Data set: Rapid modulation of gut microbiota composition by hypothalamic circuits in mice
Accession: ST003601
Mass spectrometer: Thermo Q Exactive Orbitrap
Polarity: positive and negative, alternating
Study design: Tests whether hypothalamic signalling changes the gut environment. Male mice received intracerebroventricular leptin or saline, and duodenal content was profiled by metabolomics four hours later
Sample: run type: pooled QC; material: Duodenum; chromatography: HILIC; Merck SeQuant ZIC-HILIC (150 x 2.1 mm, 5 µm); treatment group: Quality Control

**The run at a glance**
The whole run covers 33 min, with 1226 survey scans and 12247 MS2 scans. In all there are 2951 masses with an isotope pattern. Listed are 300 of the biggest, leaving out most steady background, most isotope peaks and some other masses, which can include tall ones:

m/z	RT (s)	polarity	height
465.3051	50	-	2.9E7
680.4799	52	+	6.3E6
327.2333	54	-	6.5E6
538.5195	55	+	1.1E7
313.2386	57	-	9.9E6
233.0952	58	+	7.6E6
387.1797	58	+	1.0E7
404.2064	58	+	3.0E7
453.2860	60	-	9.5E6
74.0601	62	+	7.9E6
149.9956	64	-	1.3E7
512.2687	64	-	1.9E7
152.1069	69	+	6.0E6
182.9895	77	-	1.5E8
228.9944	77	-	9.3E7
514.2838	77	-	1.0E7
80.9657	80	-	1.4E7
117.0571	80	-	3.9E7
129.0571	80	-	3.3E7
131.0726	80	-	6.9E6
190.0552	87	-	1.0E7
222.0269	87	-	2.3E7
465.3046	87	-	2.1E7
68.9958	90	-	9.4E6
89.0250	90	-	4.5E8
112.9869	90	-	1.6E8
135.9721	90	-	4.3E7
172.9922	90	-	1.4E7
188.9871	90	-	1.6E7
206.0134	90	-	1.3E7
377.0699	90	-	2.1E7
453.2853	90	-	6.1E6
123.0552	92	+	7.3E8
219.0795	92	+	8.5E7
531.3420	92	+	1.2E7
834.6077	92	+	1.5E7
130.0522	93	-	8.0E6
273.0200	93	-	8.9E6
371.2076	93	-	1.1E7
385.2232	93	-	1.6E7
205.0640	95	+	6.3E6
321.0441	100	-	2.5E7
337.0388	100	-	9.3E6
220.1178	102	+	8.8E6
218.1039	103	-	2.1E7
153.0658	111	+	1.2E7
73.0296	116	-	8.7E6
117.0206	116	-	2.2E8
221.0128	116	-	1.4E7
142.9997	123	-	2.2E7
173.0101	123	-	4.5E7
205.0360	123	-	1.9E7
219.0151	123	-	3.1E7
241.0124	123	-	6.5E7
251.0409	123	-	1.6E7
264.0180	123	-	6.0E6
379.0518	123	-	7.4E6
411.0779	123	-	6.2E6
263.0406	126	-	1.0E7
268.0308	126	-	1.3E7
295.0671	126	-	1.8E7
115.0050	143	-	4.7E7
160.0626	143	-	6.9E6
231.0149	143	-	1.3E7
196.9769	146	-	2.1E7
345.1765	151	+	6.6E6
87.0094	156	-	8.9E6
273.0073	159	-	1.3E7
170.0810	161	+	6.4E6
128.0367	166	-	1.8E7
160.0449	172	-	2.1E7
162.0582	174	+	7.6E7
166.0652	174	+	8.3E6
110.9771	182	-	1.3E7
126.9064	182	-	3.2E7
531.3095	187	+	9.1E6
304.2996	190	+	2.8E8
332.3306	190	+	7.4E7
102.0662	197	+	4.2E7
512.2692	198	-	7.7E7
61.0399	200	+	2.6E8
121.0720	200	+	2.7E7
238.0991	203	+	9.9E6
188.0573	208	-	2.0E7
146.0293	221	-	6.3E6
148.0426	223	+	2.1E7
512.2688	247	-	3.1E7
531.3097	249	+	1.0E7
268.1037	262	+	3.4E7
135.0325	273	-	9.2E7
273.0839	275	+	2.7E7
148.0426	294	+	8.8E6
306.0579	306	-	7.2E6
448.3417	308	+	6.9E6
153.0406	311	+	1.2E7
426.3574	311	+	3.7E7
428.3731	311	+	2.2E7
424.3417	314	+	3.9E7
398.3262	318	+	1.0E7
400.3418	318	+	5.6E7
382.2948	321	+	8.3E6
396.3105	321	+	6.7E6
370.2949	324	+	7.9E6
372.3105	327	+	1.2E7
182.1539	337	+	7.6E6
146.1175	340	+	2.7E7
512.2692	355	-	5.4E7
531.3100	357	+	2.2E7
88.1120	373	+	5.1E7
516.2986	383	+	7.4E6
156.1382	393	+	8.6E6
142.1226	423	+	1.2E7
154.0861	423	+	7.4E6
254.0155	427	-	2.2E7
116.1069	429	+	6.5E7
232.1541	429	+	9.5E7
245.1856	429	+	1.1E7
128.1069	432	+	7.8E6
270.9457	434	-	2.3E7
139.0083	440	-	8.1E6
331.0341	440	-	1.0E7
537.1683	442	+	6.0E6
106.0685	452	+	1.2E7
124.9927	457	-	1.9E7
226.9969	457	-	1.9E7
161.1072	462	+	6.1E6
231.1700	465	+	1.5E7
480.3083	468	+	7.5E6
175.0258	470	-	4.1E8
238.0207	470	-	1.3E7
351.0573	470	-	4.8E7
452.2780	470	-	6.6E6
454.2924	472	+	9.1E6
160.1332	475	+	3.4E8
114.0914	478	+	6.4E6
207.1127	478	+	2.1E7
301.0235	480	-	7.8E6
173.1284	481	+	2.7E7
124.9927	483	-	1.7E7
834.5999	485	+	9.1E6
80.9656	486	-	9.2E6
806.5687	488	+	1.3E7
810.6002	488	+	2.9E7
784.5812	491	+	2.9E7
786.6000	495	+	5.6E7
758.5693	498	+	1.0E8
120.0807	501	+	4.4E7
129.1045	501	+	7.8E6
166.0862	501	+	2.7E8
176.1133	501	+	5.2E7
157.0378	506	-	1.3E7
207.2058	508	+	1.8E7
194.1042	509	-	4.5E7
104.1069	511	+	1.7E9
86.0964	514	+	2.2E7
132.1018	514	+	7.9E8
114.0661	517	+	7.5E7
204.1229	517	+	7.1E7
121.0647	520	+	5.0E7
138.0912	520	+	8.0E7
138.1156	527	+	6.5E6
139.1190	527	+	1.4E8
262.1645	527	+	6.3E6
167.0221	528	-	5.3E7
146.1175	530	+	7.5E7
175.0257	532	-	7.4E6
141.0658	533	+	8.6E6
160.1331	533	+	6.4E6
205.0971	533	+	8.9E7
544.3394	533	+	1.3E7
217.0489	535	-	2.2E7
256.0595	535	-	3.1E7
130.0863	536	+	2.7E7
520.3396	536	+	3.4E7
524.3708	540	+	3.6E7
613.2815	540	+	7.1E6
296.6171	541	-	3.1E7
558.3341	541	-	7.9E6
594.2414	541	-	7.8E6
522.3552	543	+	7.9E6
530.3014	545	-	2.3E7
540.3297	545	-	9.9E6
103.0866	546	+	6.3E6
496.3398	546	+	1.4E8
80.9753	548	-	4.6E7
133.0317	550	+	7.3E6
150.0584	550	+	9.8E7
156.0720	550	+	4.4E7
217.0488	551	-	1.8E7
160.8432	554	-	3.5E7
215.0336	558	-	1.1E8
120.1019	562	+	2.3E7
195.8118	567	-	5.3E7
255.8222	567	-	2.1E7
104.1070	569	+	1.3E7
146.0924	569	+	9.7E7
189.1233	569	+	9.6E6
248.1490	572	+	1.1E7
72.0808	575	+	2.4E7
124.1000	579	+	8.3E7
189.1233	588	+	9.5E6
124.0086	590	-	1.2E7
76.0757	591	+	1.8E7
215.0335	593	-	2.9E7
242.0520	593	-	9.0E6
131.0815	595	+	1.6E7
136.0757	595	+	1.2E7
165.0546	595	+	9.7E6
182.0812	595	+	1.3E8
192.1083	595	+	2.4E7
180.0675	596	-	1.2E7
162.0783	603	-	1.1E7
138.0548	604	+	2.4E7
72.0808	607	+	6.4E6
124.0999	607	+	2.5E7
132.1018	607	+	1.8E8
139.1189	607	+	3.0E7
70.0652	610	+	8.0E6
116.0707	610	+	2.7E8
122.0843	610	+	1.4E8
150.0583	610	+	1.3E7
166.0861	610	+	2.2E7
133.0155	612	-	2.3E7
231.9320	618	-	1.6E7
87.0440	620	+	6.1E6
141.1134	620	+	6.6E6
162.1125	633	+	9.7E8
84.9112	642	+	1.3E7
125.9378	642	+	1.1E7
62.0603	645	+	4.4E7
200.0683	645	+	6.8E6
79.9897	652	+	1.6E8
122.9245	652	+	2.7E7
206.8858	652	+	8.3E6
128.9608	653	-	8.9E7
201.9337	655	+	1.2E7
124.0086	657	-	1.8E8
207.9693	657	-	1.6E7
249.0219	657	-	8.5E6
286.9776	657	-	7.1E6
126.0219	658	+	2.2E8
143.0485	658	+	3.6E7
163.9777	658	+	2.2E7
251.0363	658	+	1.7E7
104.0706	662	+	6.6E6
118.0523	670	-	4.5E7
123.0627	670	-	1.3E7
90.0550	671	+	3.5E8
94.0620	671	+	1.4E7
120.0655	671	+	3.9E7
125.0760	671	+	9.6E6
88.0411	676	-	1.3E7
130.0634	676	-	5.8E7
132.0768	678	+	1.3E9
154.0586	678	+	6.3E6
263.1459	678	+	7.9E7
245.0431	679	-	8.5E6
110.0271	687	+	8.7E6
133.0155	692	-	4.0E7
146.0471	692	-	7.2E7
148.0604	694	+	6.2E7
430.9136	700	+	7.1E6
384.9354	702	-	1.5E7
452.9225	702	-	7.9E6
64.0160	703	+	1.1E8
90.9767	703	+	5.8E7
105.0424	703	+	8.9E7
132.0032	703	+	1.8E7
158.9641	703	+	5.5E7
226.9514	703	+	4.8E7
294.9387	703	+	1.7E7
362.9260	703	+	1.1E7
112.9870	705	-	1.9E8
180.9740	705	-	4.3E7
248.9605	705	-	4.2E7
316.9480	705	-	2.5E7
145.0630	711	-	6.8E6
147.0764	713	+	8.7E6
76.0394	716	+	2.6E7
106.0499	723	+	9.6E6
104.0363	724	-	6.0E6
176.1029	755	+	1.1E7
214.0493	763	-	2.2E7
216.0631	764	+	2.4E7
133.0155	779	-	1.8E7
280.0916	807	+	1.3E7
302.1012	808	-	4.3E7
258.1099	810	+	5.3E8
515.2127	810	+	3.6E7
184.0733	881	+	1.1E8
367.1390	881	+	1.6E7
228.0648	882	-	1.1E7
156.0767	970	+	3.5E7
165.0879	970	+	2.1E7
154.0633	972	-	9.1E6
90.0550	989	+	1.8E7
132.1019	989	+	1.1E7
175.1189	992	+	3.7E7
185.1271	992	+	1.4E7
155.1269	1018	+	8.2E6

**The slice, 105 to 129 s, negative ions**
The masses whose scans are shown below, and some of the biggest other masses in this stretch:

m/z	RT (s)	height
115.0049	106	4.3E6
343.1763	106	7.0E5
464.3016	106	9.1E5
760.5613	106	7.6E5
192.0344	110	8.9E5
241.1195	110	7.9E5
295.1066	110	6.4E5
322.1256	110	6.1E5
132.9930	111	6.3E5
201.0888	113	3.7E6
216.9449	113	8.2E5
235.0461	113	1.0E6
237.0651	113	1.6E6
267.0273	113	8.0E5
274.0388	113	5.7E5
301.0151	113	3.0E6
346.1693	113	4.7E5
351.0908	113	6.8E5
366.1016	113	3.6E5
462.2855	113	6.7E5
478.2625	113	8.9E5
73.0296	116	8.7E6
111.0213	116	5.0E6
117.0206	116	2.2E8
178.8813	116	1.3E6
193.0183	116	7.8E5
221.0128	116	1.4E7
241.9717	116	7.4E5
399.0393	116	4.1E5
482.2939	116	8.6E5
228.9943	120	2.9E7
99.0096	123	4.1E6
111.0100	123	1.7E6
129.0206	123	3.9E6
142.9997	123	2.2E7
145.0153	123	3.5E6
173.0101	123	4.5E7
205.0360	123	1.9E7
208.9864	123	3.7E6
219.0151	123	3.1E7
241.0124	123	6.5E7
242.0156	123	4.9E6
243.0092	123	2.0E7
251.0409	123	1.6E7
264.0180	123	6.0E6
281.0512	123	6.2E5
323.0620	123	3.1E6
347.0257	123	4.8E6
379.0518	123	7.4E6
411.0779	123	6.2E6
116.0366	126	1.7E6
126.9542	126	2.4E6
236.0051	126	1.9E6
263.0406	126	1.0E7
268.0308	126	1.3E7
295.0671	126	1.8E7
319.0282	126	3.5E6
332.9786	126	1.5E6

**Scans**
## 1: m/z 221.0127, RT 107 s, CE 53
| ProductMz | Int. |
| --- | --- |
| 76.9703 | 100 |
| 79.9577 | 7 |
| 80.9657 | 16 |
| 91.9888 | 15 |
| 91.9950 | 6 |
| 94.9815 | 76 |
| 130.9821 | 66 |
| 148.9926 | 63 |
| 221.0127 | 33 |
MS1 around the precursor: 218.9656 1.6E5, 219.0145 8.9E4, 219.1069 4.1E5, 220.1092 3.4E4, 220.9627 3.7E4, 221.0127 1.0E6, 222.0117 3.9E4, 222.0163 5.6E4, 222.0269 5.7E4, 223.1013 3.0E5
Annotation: Reads as inorganic or metal-containing ion. Estimated probability 0.80.

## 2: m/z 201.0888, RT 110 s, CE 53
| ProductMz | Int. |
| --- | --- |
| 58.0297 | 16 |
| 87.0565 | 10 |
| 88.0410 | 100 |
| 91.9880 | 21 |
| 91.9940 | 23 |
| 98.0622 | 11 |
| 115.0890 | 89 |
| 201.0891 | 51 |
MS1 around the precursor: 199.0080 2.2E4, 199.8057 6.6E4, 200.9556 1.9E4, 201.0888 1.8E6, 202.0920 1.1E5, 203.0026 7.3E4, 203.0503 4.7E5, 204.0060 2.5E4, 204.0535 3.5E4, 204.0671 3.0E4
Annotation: Likely 2-[[(2S)-2-acetamidopropanoyl]amino]propanoic acid, CC(=O)NC(C)C(=O)NC(C)C(=O)O or a close isomer (C8H14N2O4, [M-H]-).

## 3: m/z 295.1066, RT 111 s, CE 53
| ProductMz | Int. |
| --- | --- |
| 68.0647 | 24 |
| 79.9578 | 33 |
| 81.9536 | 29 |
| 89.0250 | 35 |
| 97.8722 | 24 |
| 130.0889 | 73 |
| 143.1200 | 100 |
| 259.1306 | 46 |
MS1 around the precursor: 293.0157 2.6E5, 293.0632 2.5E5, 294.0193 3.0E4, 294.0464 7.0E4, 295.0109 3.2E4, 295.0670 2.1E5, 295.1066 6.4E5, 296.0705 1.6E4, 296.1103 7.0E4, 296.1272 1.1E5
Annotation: C11H20ClN2O5-; most likely C11H20N2O5 as [M+Cl]-. No structure assigned. Much of the strong signal is not assigned to this ion.

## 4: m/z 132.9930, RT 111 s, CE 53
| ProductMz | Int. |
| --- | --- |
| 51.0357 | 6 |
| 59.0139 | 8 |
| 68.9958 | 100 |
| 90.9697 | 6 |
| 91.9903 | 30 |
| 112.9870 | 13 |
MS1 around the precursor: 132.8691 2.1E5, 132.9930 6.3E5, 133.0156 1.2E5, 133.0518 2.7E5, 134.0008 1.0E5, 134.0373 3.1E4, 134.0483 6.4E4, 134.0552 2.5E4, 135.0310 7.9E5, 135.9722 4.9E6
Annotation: By mass alone: 59.0139 C2H3O2-. The spectrum may be mixed.

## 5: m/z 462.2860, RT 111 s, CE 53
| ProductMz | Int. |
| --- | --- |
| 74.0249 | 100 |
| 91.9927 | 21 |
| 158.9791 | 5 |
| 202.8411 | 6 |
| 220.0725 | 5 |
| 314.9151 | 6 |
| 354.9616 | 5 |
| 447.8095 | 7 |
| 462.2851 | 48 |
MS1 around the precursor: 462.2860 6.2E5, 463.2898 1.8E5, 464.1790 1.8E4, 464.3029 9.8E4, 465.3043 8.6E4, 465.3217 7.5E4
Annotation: Ion formula probably C26H40NO6-. Estimated probability 0.60.
Ranked candidates for C26H41NO6 [M-H]-:
- 7-oxo-glycodeoxycholate, CC(CCC(=O)NCC(=O)O)C1CCC2C3C(=O)CC4CC(O)CCC4(C)C3CC(O)C12C 25%
- other 75%
Peak formulas, by exact mass:
- 462.2851 C26H40NO6- (precursor)
- 74.0249 C2H4NO2-

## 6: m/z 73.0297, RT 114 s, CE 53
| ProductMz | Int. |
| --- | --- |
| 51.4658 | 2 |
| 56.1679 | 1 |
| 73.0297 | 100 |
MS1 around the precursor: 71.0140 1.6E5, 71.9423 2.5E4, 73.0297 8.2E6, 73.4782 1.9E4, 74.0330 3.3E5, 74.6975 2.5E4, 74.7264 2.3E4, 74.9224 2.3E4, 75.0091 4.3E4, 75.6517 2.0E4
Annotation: Composition C3H5O2-; not identified further. This scan alone may not settle the call.

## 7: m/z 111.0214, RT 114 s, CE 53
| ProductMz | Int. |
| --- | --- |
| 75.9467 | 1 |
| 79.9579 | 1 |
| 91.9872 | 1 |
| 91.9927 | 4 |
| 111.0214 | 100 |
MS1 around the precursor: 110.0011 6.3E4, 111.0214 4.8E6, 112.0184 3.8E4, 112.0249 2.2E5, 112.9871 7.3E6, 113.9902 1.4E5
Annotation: Reads as inorganic or metal-containing ion. Estimated probability 0.65.

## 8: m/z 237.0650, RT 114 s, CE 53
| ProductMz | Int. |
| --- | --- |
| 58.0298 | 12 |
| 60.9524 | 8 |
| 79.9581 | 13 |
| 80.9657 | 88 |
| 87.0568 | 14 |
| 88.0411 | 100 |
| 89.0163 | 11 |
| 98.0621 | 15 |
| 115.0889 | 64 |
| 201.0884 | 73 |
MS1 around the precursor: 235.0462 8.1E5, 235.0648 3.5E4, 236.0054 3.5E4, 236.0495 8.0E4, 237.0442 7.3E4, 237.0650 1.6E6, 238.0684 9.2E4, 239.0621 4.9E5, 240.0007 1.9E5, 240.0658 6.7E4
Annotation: Appears at about the same time as scan 2, and the two masses fit one molecule, C8H14N2O4, as [M-H]- there and [M+Cl]- here. Likely 2-[[(2S)-2-acetamidopropanoyl]amino]propanoic acid, CC(=O)NC(C)C(=O)NC(C)C(=O)O or a close isomer (C8H14N2O4, [M+Cl]-). Estimated probability 0.72.
Peak formulas, by exact mass:
- 201.0884 C8H13N2O4-
- 98.0621 C5H8NO-
- 89.0163 C4H6Cl-
- 88.0411 C3H6NO2-
- 87.0568 C3H7N2O-
- 58.0298 C2H4NO-

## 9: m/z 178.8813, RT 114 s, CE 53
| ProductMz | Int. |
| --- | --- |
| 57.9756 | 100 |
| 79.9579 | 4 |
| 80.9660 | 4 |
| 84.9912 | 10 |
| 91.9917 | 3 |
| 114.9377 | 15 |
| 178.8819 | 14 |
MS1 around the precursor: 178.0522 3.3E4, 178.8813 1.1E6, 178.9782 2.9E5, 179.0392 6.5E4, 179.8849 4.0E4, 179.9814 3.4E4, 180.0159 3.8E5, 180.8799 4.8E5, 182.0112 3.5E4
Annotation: Reads as inorganic or metal-containing ion. Estimated probability 0.80.

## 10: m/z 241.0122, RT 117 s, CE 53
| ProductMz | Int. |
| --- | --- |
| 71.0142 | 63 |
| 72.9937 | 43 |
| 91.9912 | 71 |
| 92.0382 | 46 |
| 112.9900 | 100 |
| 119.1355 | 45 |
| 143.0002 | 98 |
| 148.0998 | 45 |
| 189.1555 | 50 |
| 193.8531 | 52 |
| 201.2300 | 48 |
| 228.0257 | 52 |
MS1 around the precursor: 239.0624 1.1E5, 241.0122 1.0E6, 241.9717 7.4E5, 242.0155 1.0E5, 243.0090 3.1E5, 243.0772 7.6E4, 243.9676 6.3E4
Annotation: Ion formula probably C7H10ClO7-. Another ion of the same compound would help confirm this. Much of the strong signal is not assigned to this ion.

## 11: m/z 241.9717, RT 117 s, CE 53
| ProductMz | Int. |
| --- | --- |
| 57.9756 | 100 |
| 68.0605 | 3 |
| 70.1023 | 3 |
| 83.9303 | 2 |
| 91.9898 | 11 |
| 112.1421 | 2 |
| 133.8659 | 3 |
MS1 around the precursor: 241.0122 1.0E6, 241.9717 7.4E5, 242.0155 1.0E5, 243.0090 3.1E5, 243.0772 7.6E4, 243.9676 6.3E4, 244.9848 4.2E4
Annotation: Reads as inorganic or metal-containing ion. Estimated probability 0.65.

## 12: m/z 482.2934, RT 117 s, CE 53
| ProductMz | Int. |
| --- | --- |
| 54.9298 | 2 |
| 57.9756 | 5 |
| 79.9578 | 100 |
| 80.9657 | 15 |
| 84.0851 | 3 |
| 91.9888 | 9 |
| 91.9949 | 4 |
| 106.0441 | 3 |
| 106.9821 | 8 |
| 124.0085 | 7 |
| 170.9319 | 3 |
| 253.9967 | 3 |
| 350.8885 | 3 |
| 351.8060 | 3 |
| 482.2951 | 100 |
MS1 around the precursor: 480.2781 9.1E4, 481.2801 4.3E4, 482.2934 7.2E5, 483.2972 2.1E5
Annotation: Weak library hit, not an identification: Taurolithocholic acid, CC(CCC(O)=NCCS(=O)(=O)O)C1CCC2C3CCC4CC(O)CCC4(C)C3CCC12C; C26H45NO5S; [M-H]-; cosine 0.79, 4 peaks. Ranked ion formulas (unconfirmed): C26H44NO5S- 0.09.

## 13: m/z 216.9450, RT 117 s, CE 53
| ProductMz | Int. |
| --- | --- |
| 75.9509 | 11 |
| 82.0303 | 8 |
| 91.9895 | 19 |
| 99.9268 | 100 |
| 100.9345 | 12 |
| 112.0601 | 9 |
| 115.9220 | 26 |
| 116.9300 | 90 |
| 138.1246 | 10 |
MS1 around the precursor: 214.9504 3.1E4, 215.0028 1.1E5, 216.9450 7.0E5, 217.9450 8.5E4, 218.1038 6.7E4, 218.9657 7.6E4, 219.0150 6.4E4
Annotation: Reads as inorganic or metal-containing ion. Estimated probability 0.80.

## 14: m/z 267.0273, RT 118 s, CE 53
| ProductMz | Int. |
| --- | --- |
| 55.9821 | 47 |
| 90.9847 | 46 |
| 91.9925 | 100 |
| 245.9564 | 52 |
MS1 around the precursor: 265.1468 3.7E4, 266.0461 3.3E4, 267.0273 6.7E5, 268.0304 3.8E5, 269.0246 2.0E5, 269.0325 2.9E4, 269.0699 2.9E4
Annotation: Reads as inorganic or metal-containing ion. Estimated probability 0.65.

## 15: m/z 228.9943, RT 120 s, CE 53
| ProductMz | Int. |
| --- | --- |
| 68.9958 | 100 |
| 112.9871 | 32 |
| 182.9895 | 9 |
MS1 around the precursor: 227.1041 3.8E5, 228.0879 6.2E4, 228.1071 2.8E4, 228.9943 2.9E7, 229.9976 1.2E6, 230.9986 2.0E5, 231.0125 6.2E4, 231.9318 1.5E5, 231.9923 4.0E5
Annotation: Composition C4H3F6O4-; not identified further. Estimated probability 0.99. Likely class: Organooxygen compounds.
Peak formulas, by exact mass:
- 182.9895 C3HF6O2-
- 68.9958 CF3-

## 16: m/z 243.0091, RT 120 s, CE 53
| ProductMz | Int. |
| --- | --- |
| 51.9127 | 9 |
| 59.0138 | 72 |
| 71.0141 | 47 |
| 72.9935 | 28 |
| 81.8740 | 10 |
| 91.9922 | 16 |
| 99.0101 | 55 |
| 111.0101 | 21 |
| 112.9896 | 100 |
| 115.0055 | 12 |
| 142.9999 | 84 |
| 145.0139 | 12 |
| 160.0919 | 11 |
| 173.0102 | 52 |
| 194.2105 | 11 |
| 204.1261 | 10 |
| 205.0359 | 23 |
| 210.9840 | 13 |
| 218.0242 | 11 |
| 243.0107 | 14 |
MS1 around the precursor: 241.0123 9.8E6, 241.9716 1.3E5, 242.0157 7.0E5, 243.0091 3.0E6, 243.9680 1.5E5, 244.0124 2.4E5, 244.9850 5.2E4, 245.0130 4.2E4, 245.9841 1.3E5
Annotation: Losses from the precursor: CH4O to 210.9840. By mass alone: 72.9935 C2HO3-, 71.0141 C3H3O2-, 59.0138 C2H3O2-.

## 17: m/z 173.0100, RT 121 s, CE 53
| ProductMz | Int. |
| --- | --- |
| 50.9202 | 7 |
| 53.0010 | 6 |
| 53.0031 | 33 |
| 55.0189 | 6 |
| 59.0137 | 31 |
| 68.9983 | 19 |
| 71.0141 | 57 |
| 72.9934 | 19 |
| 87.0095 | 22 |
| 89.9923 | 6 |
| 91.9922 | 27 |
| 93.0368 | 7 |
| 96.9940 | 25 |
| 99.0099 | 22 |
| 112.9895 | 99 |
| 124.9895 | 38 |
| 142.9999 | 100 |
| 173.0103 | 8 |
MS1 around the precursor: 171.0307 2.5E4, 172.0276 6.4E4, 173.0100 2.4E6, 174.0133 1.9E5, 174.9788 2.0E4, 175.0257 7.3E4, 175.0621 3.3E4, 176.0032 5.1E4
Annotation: Composition C6H5O6-; not identified further.

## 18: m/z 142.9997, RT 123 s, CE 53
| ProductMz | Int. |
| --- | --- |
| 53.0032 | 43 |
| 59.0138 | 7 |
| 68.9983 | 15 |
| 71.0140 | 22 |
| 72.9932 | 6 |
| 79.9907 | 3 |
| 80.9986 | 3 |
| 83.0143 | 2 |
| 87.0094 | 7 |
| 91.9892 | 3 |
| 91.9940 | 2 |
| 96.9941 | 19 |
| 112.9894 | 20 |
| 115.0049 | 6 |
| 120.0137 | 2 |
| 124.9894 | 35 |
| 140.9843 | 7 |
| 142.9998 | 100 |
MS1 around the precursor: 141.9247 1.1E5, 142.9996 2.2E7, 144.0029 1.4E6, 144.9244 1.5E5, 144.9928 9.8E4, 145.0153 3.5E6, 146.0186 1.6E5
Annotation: Losses from the precursor: H2O to 124.9894, CH2O to 112.9894, CH2O2 to 96.9941, C2H2O3 to 68.9983. By mass alone: 72.9932 C2HO3-, 71.0140 C3H3O2-.

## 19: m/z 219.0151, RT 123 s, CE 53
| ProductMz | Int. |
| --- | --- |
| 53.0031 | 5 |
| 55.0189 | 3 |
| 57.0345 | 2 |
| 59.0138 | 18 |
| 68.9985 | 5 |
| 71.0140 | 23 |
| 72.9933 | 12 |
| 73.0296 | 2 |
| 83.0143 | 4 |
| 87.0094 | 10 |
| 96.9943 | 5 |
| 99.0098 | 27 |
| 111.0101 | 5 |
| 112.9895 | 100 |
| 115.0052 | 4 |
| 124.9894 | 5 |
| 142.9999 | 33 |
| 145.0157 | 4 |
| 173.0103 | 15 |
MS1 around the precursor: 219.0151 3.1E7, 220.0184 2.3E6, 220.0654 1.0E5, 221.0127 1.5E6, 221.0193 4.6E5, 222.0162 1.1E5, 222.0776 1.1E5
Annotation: Appears at about the same time as scan 17, and together they fit one molecule, C6H6O6, as [M-H]- there and [M+HCOO]- here. That would make the ion C7H7O8-.

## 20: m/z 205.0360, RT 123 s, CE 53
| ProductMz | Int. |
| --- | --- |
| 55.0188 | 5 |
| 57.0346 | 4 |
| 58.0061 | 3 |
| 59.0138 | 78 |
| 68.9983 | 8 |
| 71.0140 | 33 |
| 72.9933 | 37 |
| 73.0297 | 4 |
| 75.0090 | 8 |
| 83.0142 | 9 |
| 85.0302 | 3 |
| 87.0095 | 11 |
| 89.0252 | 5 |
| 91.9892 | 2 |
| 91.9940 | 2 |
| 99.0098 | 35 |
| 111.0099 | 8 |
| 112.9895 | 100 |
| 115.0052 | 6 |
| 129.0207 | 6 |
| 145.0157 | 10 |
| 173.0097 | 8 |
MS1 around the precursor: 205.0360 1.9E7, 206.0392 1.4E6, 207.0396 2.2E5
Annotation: Appears at about the same time as scan 10, and the two masses fit one molecule, C7H10O7, as [M+Cl]- there and [M-H]- here. That would make the ion C7H9O7-.
Peak formulas, by exact mass:
- 173.0097 C6H5O6-
- 99.0098 C4H3O3-
- 89.0252 C3H5O3-
- 87.0095 C3H3O3-
- 83.0142 C4H3O2-
- 75.0090 C2H3O3-
- 73.0297 C3H5O2-
- 72.9933 C2HO3-
- 71.0140 C3H3O2-
- 68.9983 C3HO2-
- 59.0138 C2H3O2-
- 55.0188 C3H3O-

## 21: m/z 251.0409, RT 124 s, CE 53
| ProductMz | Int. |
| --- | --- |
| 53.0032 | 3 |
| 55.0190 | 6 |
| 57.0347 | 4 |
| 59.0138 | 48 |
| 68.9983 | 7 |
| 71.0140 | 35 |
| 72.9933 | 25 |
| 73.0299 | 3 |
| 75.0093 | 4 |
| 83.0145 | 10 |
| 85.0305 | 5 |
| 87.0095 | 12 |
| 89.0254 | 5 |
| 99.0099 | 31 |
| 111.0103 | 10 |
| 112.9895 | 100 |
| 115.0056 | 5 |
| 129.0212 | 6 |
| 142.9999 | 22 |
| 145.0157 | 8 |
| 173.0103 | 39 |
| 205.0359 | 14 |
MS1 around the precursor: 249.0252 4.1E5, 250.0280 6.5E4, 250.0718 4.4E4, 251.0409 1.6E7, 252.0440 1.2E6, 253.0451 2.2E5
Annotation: Appears at about the same time as scan 20, and the two masses fit one molecule, C7H10O7, as [M-H]- there and [M+HCOO]- here. So this ion is probably C8H11O9-.
Peak formulas, by exact mass:
- 205.0359 C7H9O7-
- 173.0103 C6H5O6-
- 89.0254 C3H5O3-
- 87.0095 C3H3O3-
- 85.0305 C4H5O2-
- 83.0145 C4H3O2-
- 72.9933 C2HO3-
- 71.0140 C3H3O2-
- 68.9983 C3HO2-
- 59.0138 C2H3O2-
- 57.0347 C3H5O-
- 55.0190 C3H3O-

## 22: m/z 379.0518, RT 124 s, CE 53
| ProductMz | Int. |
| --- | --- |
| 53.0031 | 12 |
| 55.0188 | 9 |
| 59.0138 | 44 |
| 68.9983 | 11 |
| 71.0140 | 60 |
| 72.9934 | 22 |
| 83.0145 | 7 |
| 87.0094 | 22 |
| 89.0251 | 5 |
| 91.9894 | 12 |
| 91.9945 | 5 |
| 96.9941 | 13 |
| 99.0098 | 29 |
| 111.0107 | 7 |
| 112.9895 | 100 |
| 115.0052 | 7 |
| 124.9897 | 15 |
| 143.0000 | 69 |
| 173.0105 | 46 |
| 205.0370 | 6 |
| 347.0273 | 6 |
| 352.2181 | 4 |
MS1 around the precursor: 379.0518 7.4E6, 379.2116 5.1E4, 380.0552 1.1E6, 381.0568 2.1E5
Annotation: By mass alone: 72.9934 C2HO3-, 71.0140 C3H3O2-, 59.0138 C2H3O2-, 55.0188 C3H3O-.

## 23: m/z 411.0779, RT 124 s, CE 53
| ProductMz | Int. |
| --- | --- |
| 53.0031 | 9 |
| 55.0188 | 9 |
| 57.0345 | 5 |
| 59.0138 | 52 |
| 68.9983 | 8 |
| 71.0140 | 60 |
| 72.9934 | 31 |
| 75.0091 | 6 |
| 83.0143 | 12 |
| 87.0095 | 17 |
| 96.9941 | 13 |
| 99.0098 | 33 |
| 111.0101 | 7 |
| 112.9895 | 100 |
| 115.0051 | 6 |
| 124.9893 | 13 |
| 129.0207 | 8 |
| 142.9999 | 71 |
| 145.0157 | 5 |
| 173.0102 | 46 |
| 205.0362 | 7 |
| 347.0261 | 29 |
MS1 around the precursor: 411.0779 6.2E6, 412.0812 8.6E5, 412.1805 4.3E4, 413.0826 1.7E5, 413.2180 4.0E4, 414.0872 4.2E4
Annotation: Appears at about the same time as scan 20, and the two masses fit one molecule, C7H10O7, as [M-H]- there and [2M-H]- here. That would make the ion C14H19O14-.
Peak formulas, by exact mass:
- 347.0261 C12H11O12-
- 205.0362 C7H9O7-
- 173.0102 C6H5O6-
- 99.0098 C4H3O3-
- 96.9941 C4HO3-
- 87.0095 C3H3O3-
- 83.0143 C4H3O2-
- 75.0091 C2H3O3-
- 72.9934 C2HO3-
- 71.0140 C3H3O2-
- 68.9983 C3HO2-
- 59.0138 C2H3O2-
- 57.0345 C3H5O-
- 55.0188 C3H3O-
- 53.0031 C3HO-

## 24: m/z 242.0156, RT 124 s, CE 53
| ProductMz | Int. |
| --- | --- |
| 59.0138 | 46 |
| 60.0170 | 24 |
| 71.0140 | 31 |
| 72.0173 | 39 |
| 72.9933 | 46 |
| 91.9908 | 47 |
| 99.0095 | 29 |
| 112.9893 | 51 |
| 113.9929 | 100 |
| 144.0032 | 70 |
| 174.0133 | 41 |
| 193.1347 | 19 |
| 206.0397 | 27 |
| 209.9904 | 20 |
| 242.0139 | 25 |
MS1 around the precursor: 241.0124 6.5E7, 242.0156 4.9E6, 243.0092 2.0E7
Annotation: Losses from the precursor: CH4O to 209.9904, HCl to 206.0397.

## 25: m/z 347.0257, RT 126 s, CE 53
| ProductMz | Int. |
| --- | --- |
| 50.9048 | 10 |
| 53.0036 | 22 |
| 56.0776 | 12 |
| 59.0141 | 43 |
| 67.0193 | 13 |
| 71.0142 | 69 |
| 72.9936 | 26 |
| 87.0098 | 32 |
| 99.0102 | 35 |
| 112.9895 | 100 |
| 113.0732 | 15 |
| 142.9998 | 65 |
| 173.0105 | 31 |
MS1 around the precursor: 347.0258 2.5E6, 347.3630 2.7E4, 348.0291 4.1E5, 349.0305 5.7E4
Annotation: Ion formula probably C12H11O12-.

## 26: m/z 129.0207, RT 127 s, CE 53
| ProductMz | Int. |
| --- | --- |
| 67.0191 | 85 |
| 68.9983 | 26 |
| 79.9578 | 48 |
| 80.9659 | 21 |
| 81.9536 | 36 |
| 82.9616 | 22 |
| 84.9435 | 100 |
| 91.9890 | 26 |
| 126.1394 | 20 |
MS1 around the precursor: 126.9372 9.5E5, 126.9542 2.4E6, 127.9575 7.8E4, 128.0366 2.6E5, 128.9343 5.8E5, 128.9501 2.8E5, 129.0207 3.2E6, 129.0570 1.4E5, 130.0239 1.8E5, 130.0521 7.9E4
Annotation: Reads as inorganic or metal-containing ion. This scan alone may not settle the call. Estimated probability 0.78.

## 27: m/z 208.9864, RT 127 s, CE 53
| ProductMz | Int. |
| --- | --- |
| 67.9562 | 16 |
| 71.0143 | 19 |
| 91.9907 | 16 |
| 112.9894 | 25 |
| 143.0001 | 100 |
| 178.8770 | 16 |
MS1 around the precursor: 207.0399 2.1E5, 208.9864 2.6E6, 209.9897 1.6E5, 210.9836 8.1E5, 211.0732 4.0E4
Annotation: Elutes with scan 17, and together they fit one molecule, C6H6O6, as [M-H]- there and [M+Cl]- here. So this ion is probably C6H6ClO6-.

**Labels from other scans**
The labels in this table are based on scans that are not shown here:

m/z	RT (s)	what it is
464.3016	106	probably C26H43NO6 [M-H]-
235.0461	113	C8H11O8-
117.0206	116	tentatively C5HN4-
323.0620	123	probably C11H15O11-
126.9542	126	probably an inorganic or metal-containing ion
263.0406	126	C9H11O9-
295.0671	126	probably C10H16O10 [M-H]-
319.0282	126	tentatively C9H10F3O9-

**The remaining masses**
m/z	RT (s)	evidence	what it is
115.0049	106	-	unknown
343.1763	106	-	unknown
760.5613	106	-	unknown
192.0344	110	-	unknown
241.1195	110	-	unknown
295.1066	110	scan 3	probably C11H20N2O5 [M+Cl]- (the spectrum may be mixed)
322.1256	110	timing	probably [M+NO3]- of the molecule that gives 295.1066 (C11H20N2O5)
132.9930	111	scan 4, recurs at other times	unknown (perhaps background, or a peak's tail)
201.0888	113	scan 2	likely 2-[[(2S)-2-acetamidopropanoyl]amino]propanoic acid or an isomer, C8H14N2O4 [M-H]-
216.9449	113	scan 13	probably an inorganic or metal-containing ion
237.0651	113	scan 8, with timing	probably [M+Cl]- of the molecule that gives 201.0888 (C8H14N2O4)
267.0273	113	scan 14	probably an inorganic or metal-containing ion
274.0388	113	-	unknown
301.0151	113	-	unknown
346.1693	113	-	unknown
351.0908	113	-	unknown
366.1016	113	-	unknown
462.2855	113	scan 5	tentatively C26H40NO6-
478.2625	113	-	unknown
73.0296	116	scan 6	probably C3H5O2-
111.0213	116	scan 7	probably an inorganic or metal-containing ion
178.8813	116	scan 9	probably an inorganic or metal-containing ion
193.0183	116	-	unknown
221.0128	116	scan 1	probably an inorganic or metal-containing ion
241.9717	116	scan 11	probably an inorganic or metal-containing ion
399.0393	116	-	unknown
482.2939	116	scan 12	unknown
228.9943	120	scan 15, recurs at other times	C4H3F6O4- (perhaps background, or a peak's tail)
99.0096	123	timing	probably an in-source fragment of the molecule that gives 205.0360 (C7H10O7)
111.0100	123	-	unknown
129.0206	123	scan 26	probably an inorganic or metal-containing ion
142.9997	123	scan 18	unknown
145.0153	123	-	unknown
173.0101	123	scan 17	probably C6H5O6-, which with 219.0151 and 208.9864 fits [M-H]- of C6H6O6
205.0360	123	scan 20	probably C7H10O7 [M-H]-
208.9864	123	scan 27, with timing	probably [M+Cl]- of the molecule that gives 173.0101 (C6H6O6)
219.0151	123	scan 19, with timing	probably [M+HCOO]- of the molecule that gives 173.0101 (C6H6O6)
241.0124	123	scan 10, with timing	probably [M+Cl]- of the molecule that gives 205.0360 (C7H10O7)
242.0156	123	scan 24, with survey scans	probably an isotope peak of 241.0124
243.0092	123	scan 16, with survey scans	probably an isotope peak of 241.0124
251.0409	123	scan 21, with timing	probably [M+HCOO]- of the molecule that gives 205.0360 (C7H10O7)
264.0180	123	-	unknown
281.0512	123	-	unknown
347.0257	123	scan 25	tentatively C12H11O12-
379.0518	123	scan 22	unknown
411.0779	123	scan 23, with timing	probably [2M-H]- of the molecule that gives 205.0360 (C7H10O7)
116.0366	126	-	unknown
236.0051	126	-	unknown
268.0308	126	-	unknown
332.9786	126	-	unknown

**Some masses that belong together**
- At 110 s, 2 masses probably come from one molecule, C11H20N2O5: 295.1066 [M+Cl]- and 322.1256 [M+NO3]-.
- At 113 s, 2 masses probably come from one molecule, likely 2-[[(2S)-2-acetamidopropanoyl]amino]propanoic acid or an isomer (C8H14N2O4): 201.0888 [M-H]- and 237.0651 [M+Cl]-.
- At 123 s, 5 masses probably come from one molecule, C7H10O7: 205.0360 [M-H]-, 251.0409 [M+HCOO]-, 241.0124 [M+Cl]-, 411.0779 [2M-H]- and 99.0096 fragment.
- At 123 s, 3 masses probably come from one molecule, C6H6O6: 173.0101 [M-H]-, 219.0151 [M+HCOO]- and 208.9864 [M+Cl]-.